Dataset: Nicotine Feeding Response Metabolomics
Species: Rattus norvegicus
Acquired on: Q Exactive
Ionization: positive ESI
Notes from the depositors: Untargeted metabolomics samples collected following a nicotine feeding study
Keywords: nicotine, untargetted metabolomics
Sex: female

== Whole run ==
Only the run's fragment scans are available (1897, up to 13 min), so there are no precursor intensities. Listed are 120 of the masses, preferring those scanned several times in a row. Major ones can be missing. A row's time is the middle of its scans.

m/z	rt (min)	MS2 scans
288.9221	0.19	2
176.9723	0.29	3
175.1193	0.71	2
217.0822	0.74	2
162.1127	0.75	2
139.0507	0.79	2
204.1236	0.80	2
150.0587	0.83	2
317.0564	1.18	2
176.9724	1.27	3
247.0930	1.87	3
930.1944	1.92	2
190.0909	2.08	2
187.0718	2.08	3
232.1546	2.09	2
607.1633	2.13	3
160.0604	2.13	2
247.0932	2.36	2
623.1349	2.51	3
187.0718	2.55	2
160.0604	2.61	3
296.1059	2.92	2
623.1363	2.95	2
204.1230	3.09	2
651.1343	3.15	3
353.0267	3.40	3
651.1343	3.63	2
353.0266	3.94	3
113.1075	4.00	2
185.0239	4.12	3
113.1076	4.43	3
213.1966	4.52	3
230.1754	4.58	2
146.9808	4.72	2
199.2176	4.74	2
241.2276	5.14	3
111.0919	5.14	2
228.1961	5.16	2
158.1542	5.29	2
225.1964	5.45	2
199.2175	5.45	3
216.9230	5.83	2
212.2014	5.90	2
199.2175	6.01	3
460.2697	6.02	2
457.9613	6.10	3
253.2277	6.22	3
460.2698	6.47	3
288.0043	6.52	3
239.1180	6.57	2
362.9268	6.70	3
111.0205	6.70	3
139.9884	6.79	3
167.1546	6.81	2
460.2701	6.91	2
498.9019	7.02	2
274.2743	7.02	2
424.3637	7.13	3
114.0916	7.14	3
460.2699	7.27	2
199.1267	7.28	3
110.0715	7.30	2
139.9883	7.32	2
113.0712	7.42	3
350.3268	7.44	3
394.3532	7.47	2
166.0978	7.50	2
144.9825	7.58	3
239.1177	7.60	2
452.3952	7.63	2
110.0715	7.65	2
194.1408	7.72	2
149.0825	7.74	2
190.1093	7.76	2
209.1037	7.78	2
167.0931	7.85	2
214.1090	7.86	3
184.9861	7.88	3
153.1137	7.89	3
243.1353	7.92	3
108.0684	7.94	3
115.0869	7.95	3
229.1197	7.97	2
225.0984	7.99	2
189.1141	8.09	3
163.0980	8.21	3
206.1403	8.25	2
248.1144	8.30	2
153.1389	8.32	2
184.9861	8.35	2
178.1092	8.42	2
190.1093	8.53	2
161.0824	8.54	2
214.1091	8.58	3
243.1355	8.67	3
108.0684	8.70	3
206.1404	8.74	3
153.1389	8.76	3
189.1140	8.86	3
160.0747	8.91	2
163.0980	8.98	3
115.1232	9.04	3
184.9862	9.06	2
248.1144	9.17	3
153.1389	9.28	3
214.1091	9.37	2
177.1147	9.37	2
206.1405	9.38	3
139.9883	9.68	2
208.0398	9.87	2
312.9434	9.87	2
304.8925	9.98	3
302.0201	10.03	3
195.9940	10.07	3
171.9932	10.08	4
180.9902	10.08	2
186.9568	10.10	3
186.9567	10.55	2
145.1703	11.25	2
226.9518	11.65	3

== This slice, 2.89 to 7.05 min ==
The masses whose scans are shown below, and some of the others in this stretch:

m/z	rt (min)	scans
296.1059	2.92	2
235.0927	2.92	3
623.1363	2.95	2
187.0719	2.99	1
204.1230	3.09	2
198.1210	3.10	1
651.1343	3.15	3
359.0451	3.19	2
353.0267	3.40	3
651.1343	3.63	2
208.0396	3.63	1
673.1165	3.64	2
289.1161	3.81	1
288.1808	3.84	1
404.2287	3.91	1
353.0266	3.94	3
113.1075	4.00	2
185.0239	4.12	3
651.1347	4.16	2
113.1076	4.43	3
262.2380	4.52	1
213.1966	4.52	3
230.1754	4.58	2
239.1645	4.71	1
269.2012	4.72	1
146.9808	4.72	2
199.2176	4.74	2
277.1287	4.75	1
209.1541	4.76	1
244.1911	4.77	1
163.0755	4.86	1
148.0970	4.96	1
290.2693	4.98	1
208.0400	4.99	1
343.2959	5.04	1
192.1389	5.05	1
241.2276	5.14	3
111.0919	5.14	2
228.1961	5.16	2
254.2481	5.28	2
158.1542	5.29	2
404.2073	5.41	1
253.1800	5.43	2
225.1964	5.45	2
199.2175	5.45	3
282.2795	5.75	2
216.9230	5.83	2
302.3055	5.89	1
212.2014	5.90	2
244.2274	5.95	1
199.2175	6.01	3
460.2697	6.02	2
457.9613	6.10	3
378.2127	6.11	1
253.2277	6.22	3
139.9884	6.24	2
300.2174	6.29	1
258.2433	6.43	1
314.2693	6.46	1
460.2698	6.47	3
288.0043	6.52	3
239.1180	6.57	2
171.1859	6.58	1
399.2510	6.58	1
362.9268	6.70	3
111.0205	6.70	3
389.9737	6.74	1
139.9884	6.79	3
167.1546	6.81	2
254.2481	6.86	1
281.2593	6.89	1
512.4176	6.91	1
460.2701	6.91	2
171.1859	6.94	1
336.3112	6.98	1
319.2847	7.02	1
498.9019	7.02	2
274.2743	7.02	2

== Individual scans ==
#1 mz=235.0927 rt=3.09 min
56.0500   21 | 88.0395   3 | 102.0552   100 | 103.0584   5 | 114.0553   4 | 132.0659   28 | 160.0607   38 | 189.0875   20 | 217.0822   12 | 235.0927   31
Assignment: Likely Ethylenediaminetriacetic acid, O=C(O)CNCCN(CC(=O)O)CC(=O)O (C8H14N2O6, [M+H]+). (p = 0.71). Likely class: Carboxylic acids and derivatives.
Candidates for C8H14N2O6 [M+H]+, with the chance of each:
- 71% Ethylenediaminetriacetic acid, O=C(O)CNCCN(CC(=O)O)CC(=O)O
- 29% other
Annotated peaks:
- 235.0927 C8H15N2O6+ (precursor)
- 217.0822 C8H13N2O5+ (H2O lost)
- 189.0875 C7H13N2O4+ (CH2O2 lost)
- 160.0607 C6H10NO4+ from *CCN(CC(=O)O)CC(=O)O
- 132.0659 C5H10NO3+
- 102.0552 C4H8NO2+ from *CCNCC(=O)O
- 56.0500 C3H6N+

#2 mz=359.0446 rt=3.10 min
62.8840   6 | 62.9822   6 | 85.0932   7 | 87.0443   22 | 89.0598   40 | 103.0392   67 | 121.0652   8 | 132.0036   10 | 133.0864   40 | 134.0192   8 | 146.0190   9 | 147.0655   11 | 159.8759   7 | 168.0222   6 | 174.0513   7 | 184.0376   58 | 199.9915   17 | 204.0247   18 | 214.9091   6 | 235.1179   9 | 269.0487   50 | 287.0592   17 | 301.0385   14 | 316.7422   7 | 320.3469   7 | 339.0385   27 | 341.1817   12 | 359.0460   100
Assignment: Neutral losses: HF to 339.0385. Small ions: 147.0655 C6H11O4+, 133.0864 C6H13O3+, 121.0652 C8H9O+, 103.0392 C4H7O3+, 89.0598 C4H9O2+, 87.0443 C4H7O2+. Possible markers: 133.0864 (polyethylene glycol unit), 89.0598 (polyethylene glycol unit).

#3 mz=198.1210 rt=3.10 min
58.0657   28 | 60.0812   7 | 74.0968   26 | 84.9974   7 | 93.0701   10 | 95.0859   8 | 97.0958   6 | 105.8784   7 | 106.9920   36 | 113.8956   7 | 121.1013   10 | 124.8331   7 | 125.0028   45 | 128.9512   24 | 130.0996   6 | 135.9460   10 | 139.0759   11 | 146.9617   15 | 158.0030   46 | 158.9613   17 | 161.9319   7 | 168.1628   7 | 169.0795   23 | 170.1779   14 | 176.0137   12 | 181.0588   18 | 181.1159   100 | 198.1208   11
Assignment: Small ions: 74.0968 C4H12N+, 60.0812 C3H10N+, 58.0657 C3H8N+.

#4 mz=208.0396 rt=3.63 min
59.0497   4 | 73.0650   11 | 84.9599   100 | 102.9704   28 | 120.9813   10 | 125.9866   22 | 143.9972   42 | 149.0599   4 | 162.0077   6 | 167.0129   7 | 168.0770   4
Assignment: Likely calcium adduct ion: CaC7H10N3O2+. (p = 0.63)

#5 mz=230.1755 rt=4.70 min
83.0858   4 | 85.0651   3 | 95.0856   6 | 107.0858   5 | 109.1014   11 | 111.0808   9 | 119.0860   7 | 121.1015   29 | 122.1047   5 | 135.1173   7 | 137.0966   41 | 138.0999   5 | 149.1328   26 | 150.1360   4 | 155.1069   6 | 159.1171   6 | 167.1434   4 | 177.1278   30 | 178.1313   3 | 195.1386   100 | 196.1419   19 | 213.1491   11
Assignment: Ion C12H24NO3+, likely [M+NH4]+ of C12H20O3; structure open. (p = 0.95). Likely class: Lactones.
Annotated peaks:
- 213.1491 C12H21O3+ (NH3 lost)
- 195.1386 C12H19O2+ (H2O + NH3 lost)
- 177.1278 C12H17O+ (2 H2O + NH3 lost)
- 167.1434 C11H19O+ (CH5NO2 lost)
- 159.1171 C12H15+
- 155.1069 C9H15O2+ (C3H9NO lost)
- 149.1328 C11H17+
- 137.0966 C9H13O+
- 135.1173 C10H15+
- 121.1015 C9H13+
- 119.0860 C9H11+
- 111.0808 C7H11O+
- 109.1014 C8H13+
- 107.0858 C8H11+
- 95.0856 C7H11+
- 83.0858 C6H11+

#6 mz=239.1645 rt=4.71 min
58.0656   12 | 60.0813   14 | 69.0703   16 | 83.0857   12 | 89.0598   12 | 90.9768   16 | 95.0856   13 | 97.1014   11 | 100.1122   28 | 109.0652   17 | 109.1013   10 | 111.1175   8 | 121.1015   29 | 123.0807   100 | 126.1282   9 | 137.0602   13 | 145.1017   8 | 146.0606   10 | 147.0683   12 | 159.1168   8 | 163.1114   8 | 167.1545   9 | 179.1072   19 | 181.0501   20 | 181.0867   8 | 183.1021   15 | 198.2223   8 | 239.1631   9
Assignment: The ion is C14H23O3+. (p = 0.94).
Candidates for C14H22O3 [M+H]+, with the chance of each:
- 5% CC(=O)OC=C(C)C12OC1(C)CCCC2(C)C
- 4% CC(=O)OC1C(=O)CCC2(C)CCCCC12C
- 4% 2-[(3S,4R)-4-methyl-2-oxo-3-(3-oxobutyl)cyclohexyl]propanal, CC(=O)CCC1C(=O)C(C(C)C=O)CCC1C
- 87% other
Annotated peaks:
- 239.1631 C14H23O3+ (precursor)
- 183.1021 C10H15O3+ (C4H8 lost)
- 181.0867 C10H13O3+ (C4H10 lost)
- 179.1072 C11H15O2+ (C3H8O lost)
- 163.1114 C11H15O+ (C3H8O2 lost)
- 159.1168 C12H15+
- 145.1017 C11H13+
- 137.0602 C8H9O2+
- 123.0807 C8H11O+
- 121.1015 C9H13+
- 111.1175 C8H15+
- 109.1013 C8H13+
- 109.0652 C7H9O+
- 97.1014 C7H13+
- 95.0856 C7H11+
- 83.0857 C6H11+
- 69.0703 C5H9+

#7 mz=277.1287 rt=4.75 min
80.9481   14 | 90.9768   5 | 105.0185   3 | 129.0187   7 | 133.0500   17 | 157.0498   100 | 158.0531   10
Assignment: Best structure, with high confidence: Triethyl citrate, CCOC(=O)CC(O)(CC(=O)OCC)C(=O)OCC (C12H20O7, [M+H]+). (p = 0.92). Likely class: Carboxylic acids and derivatives.
Candidates for C12H20O7 [M+H]+, with the chance of each:
- 92% Triethyl citrate, CCOC(=O)CC(O)(CC(=O)OCC)C(=O)OCC
- 8% other
Annotated peaks:
- 157.0498 C7H9O4+
- 133.0500 C5H9O4+
- 129.0187 C5H5O4+

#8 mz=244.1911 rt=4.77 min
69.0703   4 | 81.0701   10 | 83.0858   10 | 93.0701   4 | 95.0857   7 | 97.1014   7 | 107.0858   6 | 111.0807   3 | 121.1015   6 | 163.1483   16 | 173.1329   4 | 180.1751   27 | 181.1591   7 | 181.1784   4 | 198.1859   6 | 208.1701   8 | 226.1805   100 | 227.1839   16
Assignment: Ion C13H26NO3+, likely [M+H]+ of C13H25NO3; structure open. (p = 0.98). Likely class: Fatty Acyls.
Candidates for C13H25NO3 [M+H]+, with the chance of each:
- 21% 13-amino-13-oxotridecanoic acid, NC(=O)CCCCCCCCCCCC(=O)O (in silico)
- 79% other
Annotated peaks:
- 226.1805 C13H24NO2+ (H2O lost)
- 208.1701 C13H22NO+ (2 H2O lost)
- 198.1859 C12H24NO+ (CH2O2 lost)
- 181.1591 C12H21O+ (CH5NO2 lost)
- 180.1751 C12H22N+ (CH2O2 + H2O lost)
- 173.1329 C13H17+
- 163.1483 C12H19+
- 121.1015 C9H13+
- 107.0858 C8H11+
- 97.1014 C7H13+
- 95.0857 C7H11+
- 83.0858 C6H11+
- 81.0701 C6H9+

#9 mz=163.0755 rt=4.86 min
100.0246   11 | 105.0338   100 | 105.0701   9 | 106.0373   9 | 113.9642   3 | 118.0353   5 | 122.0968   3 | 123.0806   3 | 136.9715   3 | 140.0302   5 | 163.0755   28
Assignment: The ion is C10H11O2+. (p = 1.00).
Candidates for C10H10O2 [M+H]+, with the chance of each:
- 41% Benzoylacetone, CC(=O)CC(=O)c1ccccc1
- 10% Allyl benzoate, C=CCOC(=O)c1ccccc1
- 49% other
Annotated peaks:
- 163.0755 C10H11O2+ (precursor)
- 105.0701 C8H9+ (C2H2O2 lost)
- 105.0338 C7H5O+ (C3H6O lost)

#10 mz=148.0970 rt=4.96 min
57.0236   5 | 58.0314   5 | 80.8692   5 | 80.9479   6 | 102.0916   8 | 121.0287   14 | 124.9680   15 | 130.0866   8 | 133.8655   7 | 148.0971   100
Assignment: The ion is C6H14NO3+.

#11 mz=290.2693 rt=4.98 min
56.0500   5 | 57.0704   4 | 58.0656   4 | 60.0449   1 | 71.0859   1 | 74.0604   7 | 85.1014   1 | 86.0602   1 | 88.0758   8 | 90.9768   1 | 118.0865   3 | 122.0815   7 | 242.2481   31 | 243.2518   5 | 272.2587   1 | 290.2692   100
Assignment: The ion is C16H36NO3+. (p = 0.99). Likely class: Organonitrogen compounds.
Annotated peaks:
- 290.2692 C16H36NO3+ (precursor)
- 242.2481 C15H32NO+ (CH4O2 lost)
- 122.0815 C4H12NO3+
- 118.0865 C5H12NO2+
- 88.0758 C4H10NO+
- 86.0602 C4H8NO+
- 85.1014 C6H13+
- 74.0604 C3H8NO+
- 71.0859 C5H11+
- 58.0656 C3H8N+
- 57.0704 C4H9+
- 56.0500 C3H6N+

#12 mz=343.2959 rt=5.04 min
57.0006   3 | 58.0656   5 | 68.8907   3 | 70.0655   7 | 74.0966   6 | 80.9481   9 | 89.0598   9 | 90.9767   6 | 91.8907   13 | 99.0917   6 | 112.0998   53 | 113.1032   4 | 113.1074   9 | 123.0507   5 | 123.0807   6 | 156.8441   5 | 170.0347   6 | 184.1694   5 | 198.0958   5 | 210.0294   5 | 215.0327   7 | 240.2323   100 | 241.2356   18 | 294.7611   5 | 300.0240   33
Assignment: The ion is C19H39N2O3+. (p = 0.93).
Annotated peaks:
- 240.2323 C15H30NO+
- 184.1694 C11H22NO+
- 123.0807 C8H11O+
- 113.1074 C6H13N2+
- 99.0917 C5H11N2+
- 74.0966 C4H12N+
- 70.0655 C4H8N+
- 58.0656 C3H8N+

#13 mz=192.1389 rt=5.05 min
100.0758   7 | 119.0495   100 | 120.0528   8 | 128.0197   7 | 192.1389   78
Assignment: The ion is C12H18NO+. (p = 1.00). Likely class: Benzene and substituted derivatives.
Annotated peaks:
- 192.1389 C12H18NO+ (precursor)
- 119.0495 C8H7O+ (C4H11N lost)
- 100.0758 C5H10NO+ (C7H8 lost)

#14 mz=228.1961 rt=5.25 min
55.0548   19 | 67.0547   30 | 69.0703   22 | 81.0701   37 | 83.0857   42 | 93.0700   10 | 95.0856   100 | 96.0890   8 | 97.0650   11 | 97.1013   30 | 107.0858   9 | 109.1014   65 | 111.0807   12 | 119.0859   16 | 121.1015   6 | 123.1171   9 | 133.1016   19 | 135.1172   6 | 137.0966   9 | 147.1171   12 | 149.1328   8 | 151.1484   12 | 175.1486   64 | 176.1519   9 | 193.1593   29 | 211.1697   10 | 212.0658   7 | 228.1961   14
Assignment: The ion is C13H26NO2+. (p = 1.00).
Annotated peaks:
- 228.1961 C13H26NO2+ (precursor)
- 211.1697 C13H23O2+ (NH3 lost)
- 193.1593 C13H21O+ (H2O + NH3 lost)
- 175.1486 C13H19+ (2 H2O + NH3 lost)
- 151.1484 C11H19+ (C2H7NO2 lost)
- 149.1328 C11H17+
- 147.1171 C11H15+
- 135.1172 C10H15+
- 133.1016 C10H13+
- 123.1171 C9H15+
- 121.1015 C9H13+
- 119.0859 C9H11+
- 111.0807 C7H11O+
- 109.1014 C8H13+
- 107.0858 C8H11+
- 97.1013 C7H13+
- 97.0650 C6H9O+
- 95.0856 C7H11+
- 93.0700 C7H9+
- 83.0857 C6H11+
- 81.0701 C6H9+
- 69.0703 C5H9+
- 67.0547 C5H7+
- 55.0548 C4H7+

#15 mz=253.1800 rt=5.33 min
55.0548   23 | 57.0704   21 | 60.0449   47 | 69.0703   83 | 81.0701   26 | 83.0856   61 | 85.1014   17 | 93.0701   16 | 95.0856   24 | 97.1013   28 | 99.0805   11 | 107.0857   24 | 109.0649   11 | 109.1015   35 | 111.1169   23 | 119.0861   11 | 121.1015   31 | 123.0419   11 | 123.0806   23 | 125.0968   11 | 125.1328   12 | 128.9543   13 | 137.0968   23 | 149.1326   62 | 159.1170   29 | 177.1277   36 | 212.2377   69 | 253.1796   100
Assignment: The ion is C15H25O3+. (p = 0.97).
Annotated peaks:
- 253.1796 C15H25O3+ (precursor)
- 177.1277 C12H17O+ (C3H8O2 lost)
- 159.1170 C12H15+
- 149.1326 C11H17+
- 137.0968 C9H13O+
- 125.1328 C9H17+
- 125.0968 C8H13O+
- 123.0806 C8H11O+
- 121.1015 C9H13+
- 119.0861 C9H11+
- 111.1169 C8H15+
- 109.1015 C8H13+
- 109.0649 C7H9O+
- 107.0857 C8H11+
- 99.0805 C6H11O+
- 97.1013 C7H13+
- 95.0856 C7H11+
- 93.0701 C7H9+
- 85.1014 C6H13+
- 83.0856 C6H11+
- 81.0701 C6H9+
- 69.0703 C5H9+
- 57.0704 C4H9+
- 55.0548 C4H7+

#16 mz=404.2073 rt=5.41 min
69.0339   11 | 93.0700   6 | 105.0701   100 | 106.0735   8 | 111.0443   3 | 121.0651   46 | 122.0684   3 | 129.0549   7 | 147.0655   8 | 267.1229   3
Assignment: Ion C22H30NO6+, likely [M+NH4]+ of C22H26O6; structure open. (p = 0.98).
Candidates for C22H26O6 [M+NH4]+, with the chance of each:
- 47% Cc1ccc(C2OC3COC(c4ccc(C)cc4)OC3C(C(O)CO)O2)cc1
- 9% Cc1ccc(C2OCC(C(O)C(O)C3COC(c4ccc(C)cc4)O3)O2)cc1
- 4% Cc1ccccc1C1OC2COC(c3ccccc3C)OC2C(C(O)CO)O1
- 3% Cc1ccc(C2OCC(C3OC(c4ccc(C)cc4)OC3C(O)CO)O2)cc1
- 37% other
Annotated peaks:
- 147.0655 C6H11O4+
- 129.0549 C6H9O3+
- 121.0651 C8H9O+
- 105.0701 C8H9+
- 93.0700 C7H9+
- 69.0339 C4H5O+

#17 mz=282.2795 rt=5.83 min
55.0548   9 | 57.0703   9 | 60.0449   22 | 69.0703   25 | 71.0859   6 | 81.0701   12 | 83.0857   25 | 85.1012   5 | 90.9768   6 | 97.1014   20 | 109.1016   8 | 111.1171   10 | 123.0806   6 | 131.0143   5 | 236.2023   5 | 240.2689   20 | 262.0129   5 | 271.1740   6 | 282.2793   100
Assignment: The ion is C18H36NO+. (p = 1.00).
Candidates, with the chance of each:
- 38% N-[(E)-hexadec-2-enyl]acetamide, CCCCCCCCCCCCCC=CCNC(C)=O as [M+H]+
- 8% N-[(2S,3R)-3-hydroxyhexadecan-2-yl]acetamide, CCCCCCCCCCCCCC(O)C(C)NC(C)=O as [M+H-H2O]+
- 54% other
Annotated peaks:
- 282.2793 C18H36NO+ (precursor)
- 240.2689 C16H34N+ (C2H2O lost)
- 123.0806 C8H11O+
- 111.1171 C8H15+
- 109.1016 C8H13+
- 97.1014 C7H13+
- 85.1012 C6H13+
- 83.0857 C6H11+
- 81.0701 C6H9+
- 71.0859 C5H11+
- 69.0703 C5H9+
- 60.0449 C2H6NO+
- 57.0703 C4H9+
- 55.0548 C4H7+

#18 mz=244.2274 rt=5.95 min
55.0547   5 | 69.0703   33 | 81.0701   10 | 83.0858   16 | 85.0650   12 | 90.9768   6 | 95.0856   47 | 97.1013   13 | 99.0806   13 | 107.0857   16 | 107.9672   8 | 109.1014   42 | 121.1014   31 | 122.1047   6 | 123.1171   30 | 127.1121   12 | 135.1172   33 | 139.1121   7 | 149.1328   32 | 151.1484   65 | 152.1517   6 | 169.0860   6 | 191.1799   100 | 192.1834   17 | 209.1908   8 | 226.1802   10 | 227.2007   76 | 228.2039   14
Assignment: The ion is C14H30NO2+. (p = 1.00).
Annotated peaks:
- 227.2007 C14H27O2+ (NH3 lost)
- 209.1908 C14H25O+ (H2O + NH3 lost)
- 191.1799 C14H23+ (2 H2O + NH3 lost)
- 151.1484 C11H19+
- 149.1328 C11H17+
- 127.1121 C8H15O+
- 123.1171 C9H15+
- 121.1014 C9H13+
- 109.1014 C8H13+
- 107.0857 C8H11+
- 99.0806 C6H11O+
- 97.1013 C7H13+
- 95.0856 C7H11+
- 85.0650 C5H9O+
- 83.0858 C6H11+
- 81.0701 C6H9+
- 69.0703 C5H9+
- 55.0547 C4H7+

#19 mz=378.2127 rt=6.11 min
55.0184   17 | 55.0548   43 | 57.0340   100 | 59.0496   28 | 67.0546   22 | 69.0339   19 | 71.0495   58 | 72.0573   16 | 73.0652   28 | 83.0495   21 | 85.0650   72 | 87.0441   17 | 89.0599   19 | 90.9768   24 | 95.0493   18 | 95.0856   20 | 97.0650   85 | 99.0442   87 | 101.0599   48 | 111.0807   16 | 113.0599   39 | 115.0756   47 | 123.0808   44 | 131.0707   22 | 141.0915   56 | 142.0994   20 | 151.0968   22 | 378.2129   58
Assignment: The ion is C17H32NO8+. (p = 0.91).
Candidates for C17H28O8 [M+NH4]+, with the chance of each:
- 23% C(OCC(COCC1CO1)(COCC1CO1)COCC1CO1)C1CO1
- 77% other
Annotated peaks:
- 378.2129 C17H32NO8+ (precursor)
- 151.0968 C6H15O4+
- 141.0915 C8H13O2+
- 131.0707 C6H11O3+
- 123.0808 C8H11O+
- 115.0756 C6H11O2+
- 113.0599 C6H9O2+
- 111.0807 C7H11O+
- 101.0599 C5H9O2+
- 99.0442 C5H7O2+
- 97.0650 C6H9O+
- 95.0856 C7H11+
- 95.0493 C6H7O+
- 89.0599 C4H9O2+
- 87.0441 C4H7O2+
- 85.0650 C5H9O+
- 83.0495 C5H7O+
- 73.0652 C4H9O+
- 71.0495 C4H7O+
- 69.0339 C4H5O+
- 67.0546 C5H7+
- 59.0496 C3H7O+
- 57.0340 C3H5O+
- 55.0548 C4H7+
- 55.0184 C3H3O+

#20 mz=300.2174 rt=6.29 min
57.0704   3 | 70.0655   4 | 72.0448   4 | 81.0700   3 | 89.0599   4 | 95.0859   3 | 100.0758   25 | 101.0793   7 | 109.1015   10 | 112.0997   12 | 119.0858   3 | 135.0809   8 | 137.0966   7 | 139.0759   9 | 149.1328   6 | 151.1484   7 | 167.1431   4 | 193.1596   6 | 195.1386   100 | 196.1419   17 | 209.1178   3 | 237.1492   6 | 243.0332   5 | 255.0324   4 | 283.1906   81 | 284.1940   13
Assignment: The ion is C16H30NO4+. (p = 1.00).
Annotated peaks:
- 283.1906 C16H27O4+ (NH3 lost)
- 237.1492 C14H21O3+
- 195.1386 C12H19O2+
- 193.1596 C13H21O+
- 151.1484 C11H19+
- 149.1328 C11H17+
- 139.0759 C8H11O2+
- 137.0966 C9H13O+
- 135.0809 C9H11O+
- 109.1015 C8H13+

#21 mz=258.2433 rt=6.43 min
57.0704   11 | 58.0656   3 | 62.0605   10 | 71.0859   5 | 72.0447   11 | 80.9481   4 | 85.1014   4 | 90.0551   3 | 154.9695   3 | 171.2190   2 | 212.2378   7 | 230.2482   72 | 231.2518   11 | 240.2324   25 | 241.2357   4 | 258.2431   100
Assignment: Ion C15H32NO2+, likely [M+H]+ of C15H31NO2; structure open. (p = 0.91). Likely class: Carboxylic acids and derivatives.
Candidates for C15H31NO2 [M+H]+, with the chance of each:
- 20% CCCCCCCCCCCCN(C=O)CCO (in silico)
- 80% other
Annotated peaks:
- 258.2431 C15H32NO2+ (precursor)
- 240.2324 C15H30NO+ (H2O lost)
- 230.2482 C14H32NO+ (CO lost)
- 212.2378 C14H30N+ (CH2O2 lost)
- 85.1014 C6H13+
- 72.0447 C3H6NO+
- 71.0859 C5H11+
- 62.0605 C2H8NO+
- 57.0704 C4H9+

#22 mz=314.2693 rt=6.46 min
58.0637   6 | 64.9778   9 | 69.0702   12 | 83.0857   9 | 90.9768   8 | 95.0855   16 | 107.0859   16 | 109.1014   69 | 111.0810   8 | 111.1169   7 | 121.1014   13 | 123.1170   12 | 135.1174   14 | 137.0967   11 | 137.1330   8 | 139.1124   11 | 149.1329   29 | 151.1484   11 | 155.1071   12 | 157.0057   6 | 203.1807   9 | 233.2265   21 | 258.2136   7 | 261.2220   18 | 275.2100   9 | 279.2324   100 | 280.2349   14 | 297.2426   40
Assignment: The ion is C18H36NO3+. (p = 1.00).
Annotated peaks:
- 297.2426 C18H33O3+ (NH3 lost)
- 279.2324 C18H31O2+ (H2O + NH3 lost)
- 261.2220 C18H29O+ (2 H2O + NH3 lost)
- 233.2265 C17H29+
- 203.1807 C15H23+
- 155.1071 C9H15O2+
- 151.1484 C11H19+
- 149.1329 C11H17+
- 139.1124 C9H15O+
- 137.1330 C10H17+
- 137.0967 C9H13O+
- 135.1174 C10H15+
- 123.1170 C9H15+
- 121.1014 C9H13+
- 111.1169 C8H15+
- 111.0810 C7H11O+
- 109.1014 C8H13+
- 107.0859 C8H11+
- 95.0855 C7H11+
- 83.0857 C6H11+
- 69.0702 C5H9+

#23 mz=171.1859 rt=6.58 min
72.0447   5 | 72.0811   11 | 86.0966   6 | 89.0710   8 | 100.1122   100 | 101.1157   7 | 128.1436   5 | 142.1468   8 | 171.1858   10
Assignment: Ion C10H23N2+, likely [M+H]+ of C10H22N2; structure open. (p = 0.90).
Annotated peaks:
- 171.1858 C10H23N2+ (precursor)
- 128.1436 C8H18N+ (C2H5N lost)
- 100.1122 C6H14N+ (C4H9N lost)
- 86.0966 C5H12N+ (C5H11N lost)
- 72.0811 C4H10N+ (C6H13N lost)

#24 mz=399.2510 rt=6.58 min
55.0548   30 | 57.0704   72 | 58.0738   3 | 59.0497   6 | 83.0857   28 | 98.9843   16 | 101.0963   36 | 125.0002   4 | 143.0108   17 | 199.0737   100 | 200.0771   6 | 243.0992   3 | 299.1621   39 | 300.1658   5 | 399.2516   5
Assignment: Best structure, with high confidence: Tri(butoxyethyl)phosphate, CCCCOCCOP(=O)(OCCOCCCC)OCCOCCCC (C18H39O7P, [M+H]+). (p = 0.97). Likely class: Organic phosphoric acids and derivatives.
Candidates for C18H39O7P [M+H]+, with the chance of each:
- 97% Tri(butoxyethyl)phosphate, CCCCOCCOP(=O)(OCCOCCCC)OCCOCCCC
- 3% other
Annotated peaks:
- 399.2516 C18H40O7P+ (precursor)
- 299.1621 C12H28O6P+ from *OP(=O)(OCCOCCCC)OCCOCCCC
- 199.0737 C6H16O5P+
- 143.0108 C2H8O5P+
- 125.0002 C2H6O4P+
- 101.0963 C6H13O+ from *CCOCCCC
- 98.9843 H4O4P+
- 83.0857 C6H11+
- 59.0497 C3H7O+
- 57.0704 C4H9+ from *CCCC
- 55.0548 C4H7+

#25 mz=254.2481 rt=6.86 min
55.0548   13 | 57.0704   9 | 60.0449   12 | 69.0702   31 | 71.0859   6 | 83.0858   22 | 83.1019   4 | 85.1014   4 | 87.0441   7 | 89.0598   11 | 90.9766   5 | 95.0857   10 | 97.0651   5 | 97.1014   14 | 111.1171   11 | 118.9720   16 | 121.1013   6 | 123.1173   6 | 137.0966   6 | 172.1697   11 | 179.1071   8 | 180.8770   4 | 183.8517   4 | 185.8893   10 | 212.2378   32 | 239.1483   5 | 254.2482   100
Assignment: The ion is C16H32NO+. (p = 1.00).
Candidates, with the chance of each:
- 17% N-[(Z)-tetradec-9-enyl]acetamide, CCCCC=CCCCCCCCCNC(C)=O as [M+H]+
- 11% N-(3-hydroxytetradecan-2-yl)acetamide, CCCCCCCCCCCC(O)C(C)NC(C)=O as [M+H-H2O]+
- 72% other
Annotated peaks:
- 254.2482 C16H32NO+ (precursor)
- 212.2378 C14H30N+ (C2H2O lost)
- 172.1697 C10H22NO+ (C6H10 lost)
- 137.0966 C9H13O+
- 123.1173 C9H15+
- 121.1013 C9H13+
- 111.1171 C8H15+
- 97.1014 C7H13+
- 97.0651 C6H9O+
- 95.0857 C7H11+
- 85.1014 C6H13+
- 83.0858 C6H11+
- 71.0859 C5H11+
- 69.0702 C5H9+
- 60.0449 C2H6NO+
- 57.0704 C4H9+
- 55.0548 C4H7+

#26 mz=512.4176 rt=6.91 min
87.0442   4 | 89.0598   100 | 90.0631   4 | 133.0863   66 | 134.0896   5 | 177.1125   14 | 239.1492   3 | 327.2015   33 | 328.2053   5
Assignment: Ion C26H58NO8+, likely [M+NH4]+ of C26H54O8; structure open. (p = 0.96). Likely class: Organooxygen compounds.
Annotated peaks:
- 327.2015 C14H31O8+
- 177.1125 C8H17O4+
- 133.0863 C6H13O3+
- 89.0598 C4H9O2+

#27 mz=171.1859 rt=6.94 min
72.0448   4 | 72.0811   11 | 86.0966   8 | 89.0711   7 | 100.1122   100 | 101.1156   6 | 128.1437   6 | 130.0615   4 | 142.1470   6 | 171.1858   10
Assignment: Ion C10H23N2+, likely [M+H]+ of C10H22N2; structure open. (p = 0.90).
Annotated peaks:
- 171.1858 C10H23N2+ (precursor)
- 128.1437 C8H18N+ (C2H5N lost)
- 100.1122 C6H14N+ (C4H9N lost)
- 86.0966 C5H12N+ (C5H11N lost)
- 72.0811 C4H10N+ (C6H13N lost)

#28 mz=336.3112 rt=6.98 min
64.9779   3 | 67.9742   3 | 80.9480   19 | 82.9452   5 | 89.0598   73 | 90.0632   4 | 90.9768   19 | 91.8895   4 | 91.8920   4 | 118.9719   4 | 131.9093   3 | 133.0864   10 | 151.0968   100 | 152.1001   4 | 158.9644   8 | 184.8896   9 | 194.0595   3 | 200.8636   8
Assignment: Likely Triethylene Glycol Monododecyl Ether, CCCCCCCCCCCCOCCOCCOCCO or a close isomer (C18H38O4, [M+NH4]+). (p = 0.72). Likely class: Organooxygen compounds. This scan alone may not settle the call.
Annotated peaks:
- 151.0968 C6H15O4+

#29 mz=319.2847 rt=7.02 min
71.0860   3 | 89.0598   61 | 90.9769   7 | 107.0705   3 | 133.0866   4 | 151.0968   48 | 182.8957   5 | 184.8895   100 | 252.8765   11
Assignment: Elutes with scan 28, and the two masses fit one molecule, C18H38O4, as [M+NH4]+ there and [M+H]+ here. The ion is then C18H39O4+.

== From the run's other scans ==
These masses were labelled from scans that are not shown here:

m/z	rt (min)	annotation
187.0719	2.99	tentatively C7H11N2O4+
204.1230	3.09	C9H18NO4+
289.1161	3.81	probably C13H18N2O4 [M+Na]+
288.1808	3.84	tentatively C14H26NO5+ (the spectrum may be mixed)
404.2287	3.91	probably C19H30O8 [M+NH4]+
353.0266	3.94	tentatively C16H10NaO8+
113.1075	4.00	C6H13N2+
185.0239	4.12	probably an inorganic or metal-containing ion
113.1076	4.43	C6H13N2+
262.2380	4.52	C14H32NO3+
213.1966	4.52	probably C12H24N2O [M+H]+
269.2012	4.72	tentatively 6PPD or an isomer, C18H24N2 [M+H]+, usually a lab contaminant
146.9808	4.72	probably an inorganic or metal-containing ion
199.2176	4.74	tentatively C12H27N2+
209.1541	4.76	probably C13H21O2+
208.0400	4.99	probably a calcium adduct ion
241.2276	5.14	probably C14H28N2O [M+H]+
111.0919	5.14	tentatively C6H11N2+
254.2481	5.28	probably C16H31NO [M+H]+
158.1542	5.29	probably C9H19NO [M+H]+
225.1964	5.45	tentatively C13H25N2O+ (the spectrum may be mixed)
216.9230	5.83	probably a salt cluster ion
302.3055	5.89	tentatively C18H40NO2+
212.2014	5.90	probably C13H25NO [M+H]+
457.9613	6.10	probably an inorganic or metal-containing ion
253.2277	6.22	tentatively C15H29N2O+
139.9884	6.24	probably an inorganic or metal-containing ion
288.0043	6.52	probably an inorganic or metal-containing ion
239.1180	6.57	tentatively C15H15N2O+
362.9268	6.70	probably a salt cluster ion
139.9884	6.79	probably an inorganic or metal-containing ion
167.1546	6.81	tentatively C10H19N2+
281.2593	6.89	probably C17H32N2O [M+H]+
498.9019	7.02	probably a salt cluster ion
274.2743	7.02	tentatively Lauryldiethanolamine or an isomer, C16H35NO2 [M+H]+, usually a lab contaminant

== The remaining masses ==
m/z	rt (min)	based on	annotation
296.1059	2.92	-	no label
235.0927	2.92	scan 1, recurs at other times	likely Ethylenediaminetriacetic acid, C8H14N2O6 [M+H]+ (perhaps background, or a peak's tail)
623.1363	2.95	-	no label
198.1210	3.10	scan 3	no label
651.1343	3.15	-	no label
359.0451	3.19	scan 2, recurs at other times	no label (perhaps background, or a peak's tail)
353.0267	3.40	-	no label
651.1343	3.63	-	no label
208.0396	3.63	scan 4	probably a calcium adduct ion
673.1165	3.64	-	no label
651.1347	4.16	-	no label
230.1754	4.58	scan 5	probably C12H20O3 [M+NH4]+
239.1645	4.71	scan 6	C14H23O3+
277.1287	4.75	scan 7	Triethyl citrate, C12H20O7 [M+H]+, usually a lab contaminant
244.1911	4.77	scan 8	probably C13H25NO3 [M+H]+
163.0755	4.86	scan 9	C10H11O2+
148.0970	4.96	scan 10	probably C6H14NO3+
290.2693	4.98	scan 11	C16H36NO3+
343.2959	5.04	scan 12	C19H39N2O3+
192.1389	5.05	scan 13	C12H18NO+
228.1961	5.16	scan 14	C13H26NO2+
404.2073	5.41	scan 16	probably C22H26O6 [M+NH4]+
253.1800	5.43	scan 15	C15H25O3+
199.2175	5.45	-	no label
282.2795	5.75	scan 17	C18H36NO+
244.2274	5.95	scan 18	C14H30NO2+
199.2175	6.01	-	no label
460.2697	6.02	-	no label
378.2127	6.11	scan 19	C17H32NO8+
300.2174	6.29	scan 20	C16H30NO4+
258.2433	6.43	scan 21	probably C15H31NO2 [M+H]+
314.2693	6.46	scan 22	C18H36NO3+
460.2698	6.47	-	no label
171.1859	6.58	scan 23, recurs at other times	probably C10H22N2 [M+H]+ (perhaps background, or a peak's tail)
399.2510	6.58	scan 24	Tri(butoxyethyl)phosphate, C18H39O7P [M+H]+, usually a lab contaminant
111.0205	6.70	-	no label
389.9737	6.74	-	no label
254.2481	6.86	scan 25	C16H32NO+
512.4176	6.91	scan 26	probably C26H54O8 [M+NH4]+, in a PEG-type series, so probably a contaminant
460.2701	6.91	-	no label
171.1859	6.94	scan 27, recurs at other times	probably C10H22N2 [M+H]+ (perhaps background, or a peak's tail)
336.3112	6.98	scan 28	likely Triethylene Glycol Monododecyl Ether or an isomer, C18H38O4 [M+NH4]+, usually a lab contaminant
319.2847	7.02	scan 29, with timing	probably [M+H]+ of the molecule that gives 336.3112 (likely Triethylene Glycol Monododecyl Ether or an isomer), usually a lab contaminant

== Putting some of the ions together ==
- At 6.98 min, 2 masses probably come from one molecule, likely Triethylene Glycol Monododecyl Ether or an isomer (C18H38O4), usually a lab contaminant: 336.3112 [M+NH4]+ and 319.2847 [M+H]+.